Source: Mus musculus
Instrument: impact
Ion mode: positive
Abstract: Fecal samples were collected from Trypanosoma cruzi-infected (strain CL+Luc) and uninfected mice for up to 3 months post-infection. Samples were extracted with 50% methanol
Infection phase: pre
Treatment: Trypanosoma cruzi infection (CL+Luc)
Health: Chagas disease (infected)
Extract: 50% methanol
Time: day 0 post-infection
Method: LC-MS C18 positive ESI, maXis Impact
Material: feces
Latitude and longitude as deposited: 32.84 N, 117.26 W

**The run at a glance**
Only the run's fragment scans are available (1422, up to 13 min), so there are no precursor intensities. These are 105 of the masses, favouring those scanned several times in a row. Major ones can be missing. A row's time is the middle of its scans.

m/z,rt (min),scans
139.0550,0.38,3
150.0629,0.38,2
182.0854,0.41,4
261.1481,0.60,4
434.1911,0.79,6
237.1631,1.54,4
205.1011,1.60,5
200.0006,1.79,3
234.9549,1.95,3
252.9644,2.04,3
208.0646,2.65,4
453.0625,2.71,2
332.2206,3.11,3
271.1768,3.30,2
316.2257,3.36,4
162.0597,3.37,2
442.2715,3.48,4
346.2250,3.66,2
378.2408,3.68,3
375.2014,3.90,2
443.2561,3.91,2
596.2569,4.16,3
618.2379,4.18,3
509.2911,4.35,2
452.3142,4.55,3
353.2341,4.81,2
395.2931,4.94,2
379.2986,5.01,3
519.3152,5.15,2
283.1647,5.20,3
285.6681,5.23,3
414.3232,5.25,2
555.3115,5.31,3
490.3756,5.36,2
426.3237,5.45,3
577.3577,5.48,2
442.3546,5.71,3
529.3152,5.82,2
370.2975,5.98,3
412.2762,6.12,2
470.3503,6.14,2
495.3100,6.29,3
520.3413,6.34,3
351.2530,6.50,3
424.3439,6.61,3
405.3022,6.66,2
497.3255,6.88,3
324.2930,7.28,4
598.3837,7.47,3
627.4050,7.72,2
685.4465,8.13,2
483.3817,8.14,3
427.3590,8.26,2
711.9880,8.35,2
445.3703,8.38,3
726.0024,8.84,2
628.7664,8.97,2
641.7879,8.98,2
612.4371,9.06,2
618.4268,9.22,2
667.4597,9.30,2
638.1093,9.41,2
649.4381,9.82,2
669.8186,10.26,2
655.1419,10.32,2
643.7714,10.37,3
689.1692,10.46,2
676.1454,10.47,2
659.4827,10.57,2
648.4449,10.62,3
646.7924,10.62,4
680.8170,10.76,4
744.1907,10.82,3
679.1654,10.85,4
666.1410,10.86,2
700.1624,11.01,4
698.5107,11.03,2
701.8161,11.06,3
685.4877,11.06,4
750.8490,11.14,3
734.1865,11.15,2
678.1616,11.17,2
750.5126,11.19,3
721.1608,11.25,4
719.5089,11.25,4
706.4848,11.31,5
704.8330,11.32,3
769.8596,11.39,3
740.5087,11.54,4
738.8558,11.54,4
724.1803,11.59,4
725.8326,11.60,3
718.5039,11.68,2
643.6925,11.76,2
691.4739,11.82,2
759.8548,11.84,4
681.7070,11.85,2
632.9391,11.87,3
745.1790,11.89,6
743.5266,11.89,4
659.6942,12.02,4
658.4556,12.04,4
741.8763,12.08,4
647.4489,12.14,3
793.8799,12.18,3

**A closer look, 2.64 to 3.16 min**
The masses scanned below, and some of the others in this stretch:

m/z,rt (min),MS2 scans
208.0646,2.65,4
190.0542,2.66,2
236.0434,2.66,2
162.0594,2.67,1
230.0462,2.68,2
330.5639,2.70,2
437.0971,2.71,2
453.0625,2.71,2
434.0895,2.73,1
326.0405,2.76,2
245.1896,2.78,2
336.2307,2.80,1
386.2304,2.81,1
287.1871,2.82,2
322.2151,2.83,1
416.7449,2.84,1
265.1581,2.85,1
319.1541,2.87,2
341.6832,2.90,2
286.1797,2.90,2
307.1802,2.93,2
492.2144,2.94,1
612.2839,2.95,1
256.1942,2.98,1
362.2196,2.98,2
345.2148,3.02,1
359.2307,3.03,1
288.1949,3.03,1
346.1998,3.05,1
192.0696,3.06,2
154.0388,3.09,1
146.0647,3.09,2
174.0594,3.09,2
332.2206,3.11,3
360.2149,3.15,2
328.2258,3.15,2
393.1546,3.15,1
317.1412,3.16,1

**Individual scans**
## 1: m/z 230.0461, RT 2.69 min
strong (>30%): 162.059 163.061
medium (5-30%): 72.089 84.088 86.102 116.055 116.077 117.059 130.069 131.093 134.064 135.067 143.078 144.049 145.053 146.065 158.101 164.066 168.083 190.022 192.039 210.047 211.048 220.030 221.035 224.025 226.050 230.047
Ion C7H13NNaO4S+, likely [M+Na]+ of C7H13NO4S; structure open. Likely class: Carboxylic acids and derivatives. Another ion of the same compound would help confirm this.
Fragment ions:
  116.055 = C5H10NS+
  134.064 = C5H12NOS+ (C2HNaO3 lost)
  135.067 = C5H11O4+ (C2H2NNaS lost)
  144.049 = C6H10NOS+ (CH3NaO3 lost)
  162.059 = C6H12NO2S+ (CHNaO2 lost)
  230.047 = C7H13NNaO4S+ (precursor)

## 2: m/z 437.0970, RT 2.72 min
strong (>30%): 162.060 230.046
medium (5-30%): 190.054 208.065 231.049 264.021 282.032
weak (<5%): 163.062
Tentative composition C20H18N2NaO8+.
Fragment ions:
  230.046 = C12H8NO4+

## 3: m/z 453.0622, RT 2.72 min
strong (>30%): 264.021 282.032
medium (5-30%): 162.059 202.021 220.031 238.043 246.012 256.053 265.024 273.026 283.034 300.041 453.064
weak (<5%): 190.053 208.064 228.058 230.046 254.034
Ranked ion formulas (unconfirmed): C18H17N2O10S+, score 0.25. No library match.

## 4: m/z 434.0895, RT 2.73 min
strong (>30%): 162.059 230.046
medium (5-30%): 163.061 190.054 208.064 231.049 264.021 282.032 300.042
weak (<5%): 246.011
Ranked ion formulas (unconfirmed): C15H20N3O10S+, score 0.08. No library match.

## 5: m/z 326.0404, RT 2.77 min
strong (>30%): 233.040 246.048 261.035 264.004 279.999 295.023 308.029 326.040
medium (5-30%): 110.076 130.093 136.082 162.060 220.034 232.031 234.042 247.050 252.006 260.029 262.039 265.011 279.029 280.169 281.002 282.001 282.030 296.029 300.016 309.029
The ion is C11H12N5O3S2+.

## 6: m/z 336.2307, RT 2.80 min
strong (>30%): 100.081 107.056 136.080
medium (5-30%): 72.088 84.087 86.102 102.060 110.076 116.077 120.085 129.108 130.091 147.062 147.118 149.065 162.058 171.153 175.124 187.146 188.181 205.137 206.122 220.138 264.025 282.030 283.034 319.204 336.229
Tentative composition C18H30N3O3+. A better scan would help confirm this. Much of the strong signal is not assigned to this ion.

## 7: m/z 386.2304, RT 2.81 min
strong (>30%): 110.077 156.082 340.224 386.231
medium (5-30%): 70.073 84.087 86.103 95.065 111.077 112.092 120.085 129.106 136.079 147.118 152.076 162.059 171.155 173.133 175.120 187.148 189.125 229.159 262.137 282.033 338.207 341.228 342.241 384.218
Tentative composition C18H32N3O6+. A better scan would help confirm this.

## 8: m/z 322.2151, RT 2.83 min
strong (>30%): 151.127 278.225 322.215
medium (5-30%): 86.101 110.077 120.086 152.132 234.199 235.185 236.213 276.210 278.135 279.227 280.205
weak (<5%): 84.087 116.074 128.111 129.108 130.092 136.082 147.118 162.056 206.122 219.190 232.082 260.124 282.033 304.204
Neutral losses: C2H2O to 280.205, CO2 to 278.225, CH2O2 to 276.210, C3H2O3 to 236.213. Fragments with one fitting formula: 147.118 C11H15+. No formula scored well. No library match.

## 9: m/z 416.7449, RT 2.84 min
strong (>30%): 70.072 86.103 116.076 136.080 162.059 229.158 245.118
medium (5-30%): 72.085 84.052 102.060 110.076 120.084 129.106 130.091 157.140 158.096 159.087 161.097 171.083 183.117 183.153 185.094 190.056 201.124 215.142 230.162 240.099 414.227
No formula scored well. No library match.

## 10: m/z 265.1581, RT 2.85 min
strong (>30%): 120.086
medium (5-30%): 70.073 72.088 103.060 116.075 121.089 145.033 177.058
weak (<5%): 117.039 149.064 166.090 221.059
Ion C14H21N2O3+, likely [M+H]+ of C14H20N2O3; structure open. Much of the strong signal is not assigned to this ion.

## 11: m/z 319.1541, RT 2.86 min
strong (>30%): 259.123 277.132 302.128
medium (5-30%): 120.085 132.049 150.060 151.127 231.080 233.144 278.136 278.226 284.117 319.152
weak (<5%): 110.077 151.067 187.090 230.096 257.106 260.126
Tentative composition C14H19N6O3+. A better scan would help confirm this.
Fragment ions:
  257.106 = C13H13N4O2+ (CH6N2O lost)
  277.132 = C13H17N4O3+ (CH2N2 lost)
  284.117 = C14H14N5O2+ (H2O + NH3 lost)
  302.128 = C14H16N5O3+ (NH3 lost)
  319.152 = C14H19N6O3+ (precursor)

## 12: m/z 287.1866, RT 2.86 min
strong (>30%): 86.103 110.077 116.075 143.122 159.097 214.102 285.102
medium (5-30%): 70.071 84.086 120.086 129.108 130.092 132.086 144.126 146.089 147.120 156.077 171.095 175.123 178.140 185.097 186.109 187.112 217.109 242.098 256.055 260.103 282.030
No formula scored well. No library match.

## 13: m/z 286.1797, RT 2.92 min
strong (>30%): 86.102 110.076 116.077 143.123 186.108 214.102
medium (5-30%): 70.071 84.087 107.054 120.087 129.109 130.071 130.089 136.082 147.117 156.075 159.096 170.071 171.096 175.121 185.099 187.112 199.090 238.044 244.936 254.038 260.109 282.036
Ion C13H24N3O4+, likely [M+H]+ of C13H23N3O4; structure open. Much of the strong signal is not assigned to this ion.

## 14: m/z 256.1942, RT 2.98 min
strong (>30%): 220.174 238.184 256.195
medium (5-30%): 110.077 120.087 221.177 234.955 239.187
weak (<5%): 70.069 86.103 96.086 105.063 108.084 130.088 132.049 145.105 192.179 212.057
Neutral losses: H2O to 238.184, 2 H2O to 220.174. No formula scored well. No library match.

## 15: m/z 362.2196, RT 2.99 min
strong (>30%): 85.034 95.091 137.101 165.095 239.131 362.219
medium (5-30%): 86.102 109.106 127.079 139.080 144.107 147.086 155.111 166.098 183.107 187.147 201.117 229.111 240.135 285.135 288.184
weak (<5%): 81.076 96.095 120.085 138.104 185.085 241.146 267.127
Tentative composition C17H32NO7+. Much of the strong signal is not assigned to this ion.

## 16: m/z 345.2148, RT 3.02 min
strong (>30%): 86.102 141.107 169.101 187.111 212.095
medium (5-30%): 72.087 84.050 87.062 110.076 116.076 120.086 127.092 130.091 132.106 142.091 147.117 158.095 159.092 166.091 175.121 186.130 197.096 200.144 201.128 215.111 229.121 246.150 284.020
Ion C15H29N4O5+, likely [M+H]+ of C15H28N4O5; structure open.

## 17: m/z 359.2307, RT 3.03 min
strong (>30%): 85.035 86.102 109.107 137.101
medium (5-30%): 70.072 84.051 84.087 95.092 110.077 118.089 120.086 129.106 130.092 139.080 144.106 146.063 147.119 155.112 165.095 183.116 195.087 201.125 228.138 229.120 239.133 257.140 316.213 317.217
The ion is C16H31N4O5+. A better scan would help confirm this. Much of the strong signal is not assigned to this ion.

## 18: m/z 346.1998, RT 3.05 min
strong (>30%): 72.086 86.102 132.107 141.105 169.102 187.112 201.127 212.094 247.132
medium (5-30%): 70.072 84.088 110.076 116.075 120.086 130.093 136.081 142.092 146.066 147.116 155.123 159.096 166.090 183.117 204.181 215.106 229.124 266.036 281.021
Tentative composition C15H28N3O6+.

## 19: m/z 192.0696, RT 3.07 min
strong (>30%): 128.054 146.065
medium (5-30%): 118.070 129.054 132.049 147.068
[M+H]+ of C7H13NO3S; best candidate, uncertain: N-acetyl-dl-methionine, CSCCC(NC(C)=O)C(=O)O. Likely class: Carboxylic acids and derivatives.
Fragment ions:
  118.070 = C5H12NS+ (C2H2O3 lost)
  128.054 = C6H10NS+ (CH2O2 + H2O lost)
  132.049 = C5H10NOS+ (C2H4O2 lost)
  146.065 = C6H12NOS+ (CH2O2 lost)
Possible structures for C7H13NO3S [M+H]+ (probability):
  N-acetyl-dl-methionine, CSCCC(NC(C)=O)C(=O)O: 0.52
  CC(=O)CNC(CCS)C(=O)O: 0.05
  something else: 0.43

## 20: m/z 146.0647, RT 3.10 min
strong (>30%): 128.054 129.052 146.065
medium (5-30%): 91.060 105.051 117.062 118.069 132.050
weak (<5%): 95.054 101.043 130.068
Ion C6H12NOS+, likely [M+H]+ of C6H11NOS; structure open. A better scan would help confirm this.
Fragment ions:
  101.043 = C5H9S+ (CH3NO lost)
  118.069 = C5H12NS+ (CO lost)
  128.054 = C6H10NS+ (H2O lost)
  146.065 = C6H12NOS+ (precursor)

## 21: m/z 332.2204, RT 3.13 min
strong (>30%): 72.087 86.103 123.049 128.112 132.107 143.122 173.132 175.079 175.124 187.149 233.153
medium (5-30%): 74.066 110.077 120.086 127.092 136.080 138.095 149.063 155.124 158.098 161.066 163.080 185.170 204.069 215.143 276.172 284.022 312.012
Tentative composition C15H30N3O5+. A better scan would help confirm this. Much of the strong signal is not assigned to this ion.

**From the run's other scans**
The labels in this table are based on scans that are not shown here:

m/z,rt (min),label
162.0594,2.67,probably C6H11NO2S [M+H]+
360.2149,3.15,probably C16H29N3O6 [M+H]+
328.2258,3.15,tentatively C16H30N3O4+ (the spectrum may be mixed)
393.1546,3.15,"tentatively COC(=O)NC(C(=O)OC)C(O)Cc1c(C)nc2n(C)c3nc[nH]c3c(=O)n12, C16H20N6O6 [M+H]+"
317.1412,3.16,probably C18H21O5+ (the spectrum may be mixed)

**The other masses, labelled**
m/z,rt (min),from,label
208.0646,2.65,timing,probably [M+H]+ of the molecule that gives 230.0462 (C7H13NO4S)
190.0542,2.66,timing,probably [M+H-H2O]+ of the molecule that gives 230.0462 (C7H13NO4S)
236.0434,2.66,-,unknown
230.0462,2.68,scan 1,probably C7H13NO4S [M+Na]+
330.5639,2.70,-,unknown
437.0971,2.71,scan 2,tentatively C20H18N2NaO8+
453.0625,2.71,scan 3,unknown
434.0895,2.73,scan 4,unknown
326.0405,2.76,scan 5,probably C11H12N5O3S2+
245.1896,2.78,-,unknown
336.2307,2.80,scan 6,tentatively C18H30N3O3+ (the spectrum may be mixed)
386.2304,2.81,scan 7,tentatively C18H32N3O6+
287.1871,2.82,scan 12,unknown
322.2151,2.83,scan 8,unknown
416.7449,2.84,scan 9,unknown
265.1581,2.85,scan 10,probably C14H20N2O3 [M+H]+ (the spectrum may be mixed)
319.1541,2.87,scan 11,tentatively C14H19N6O3+
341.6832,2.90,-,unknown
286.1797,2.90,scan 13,probably C13H23N3O4 [M+H]+ (the spectrum may be mixed)
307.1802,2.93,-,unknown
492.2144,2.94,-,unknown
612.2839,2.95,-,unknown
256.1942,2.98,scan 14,unknown
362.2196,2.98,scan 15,tentatively C17H32NO7+ (the spectrum may be mixed)
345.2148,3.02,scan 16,probably C15H28N4O5 [M+H]+
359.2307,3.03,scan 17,probably C16H31N4O5+ (the spectrum may be mixed)
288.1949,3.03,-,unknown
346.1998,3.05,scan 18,tentatively C15H28N3O6+
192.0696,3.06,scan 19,"tentatively N-acetyl-dl-methionine, C7H13NO3S [M+H]+"
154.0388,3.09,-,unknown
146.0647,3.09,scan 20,probably C6H11NOS [M+H]+
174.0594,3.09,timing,probably [M+H-H2O]+ of the molecule that gives 192.0696 (tentatively N-acetyl-dl-methionine)
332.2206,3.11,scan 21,tentatively C15H30N3O5+ (the spectrum may be mixed)

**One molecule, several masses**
- At 2.68 min, 3 masses probably come from one molecule, C7H13NO4S: 230.0462 [M+Na]+, 208.0646 [M+H]+ and 190.0542 [M+H-H2O]+.
- At 3.06 min, 2 masses probably come from one molecule, tentatively N-acetyl-dl-methionine (C7H13NO3S): 192.0696 [M+H]+ and 174.0594 [M+H-H2O]+.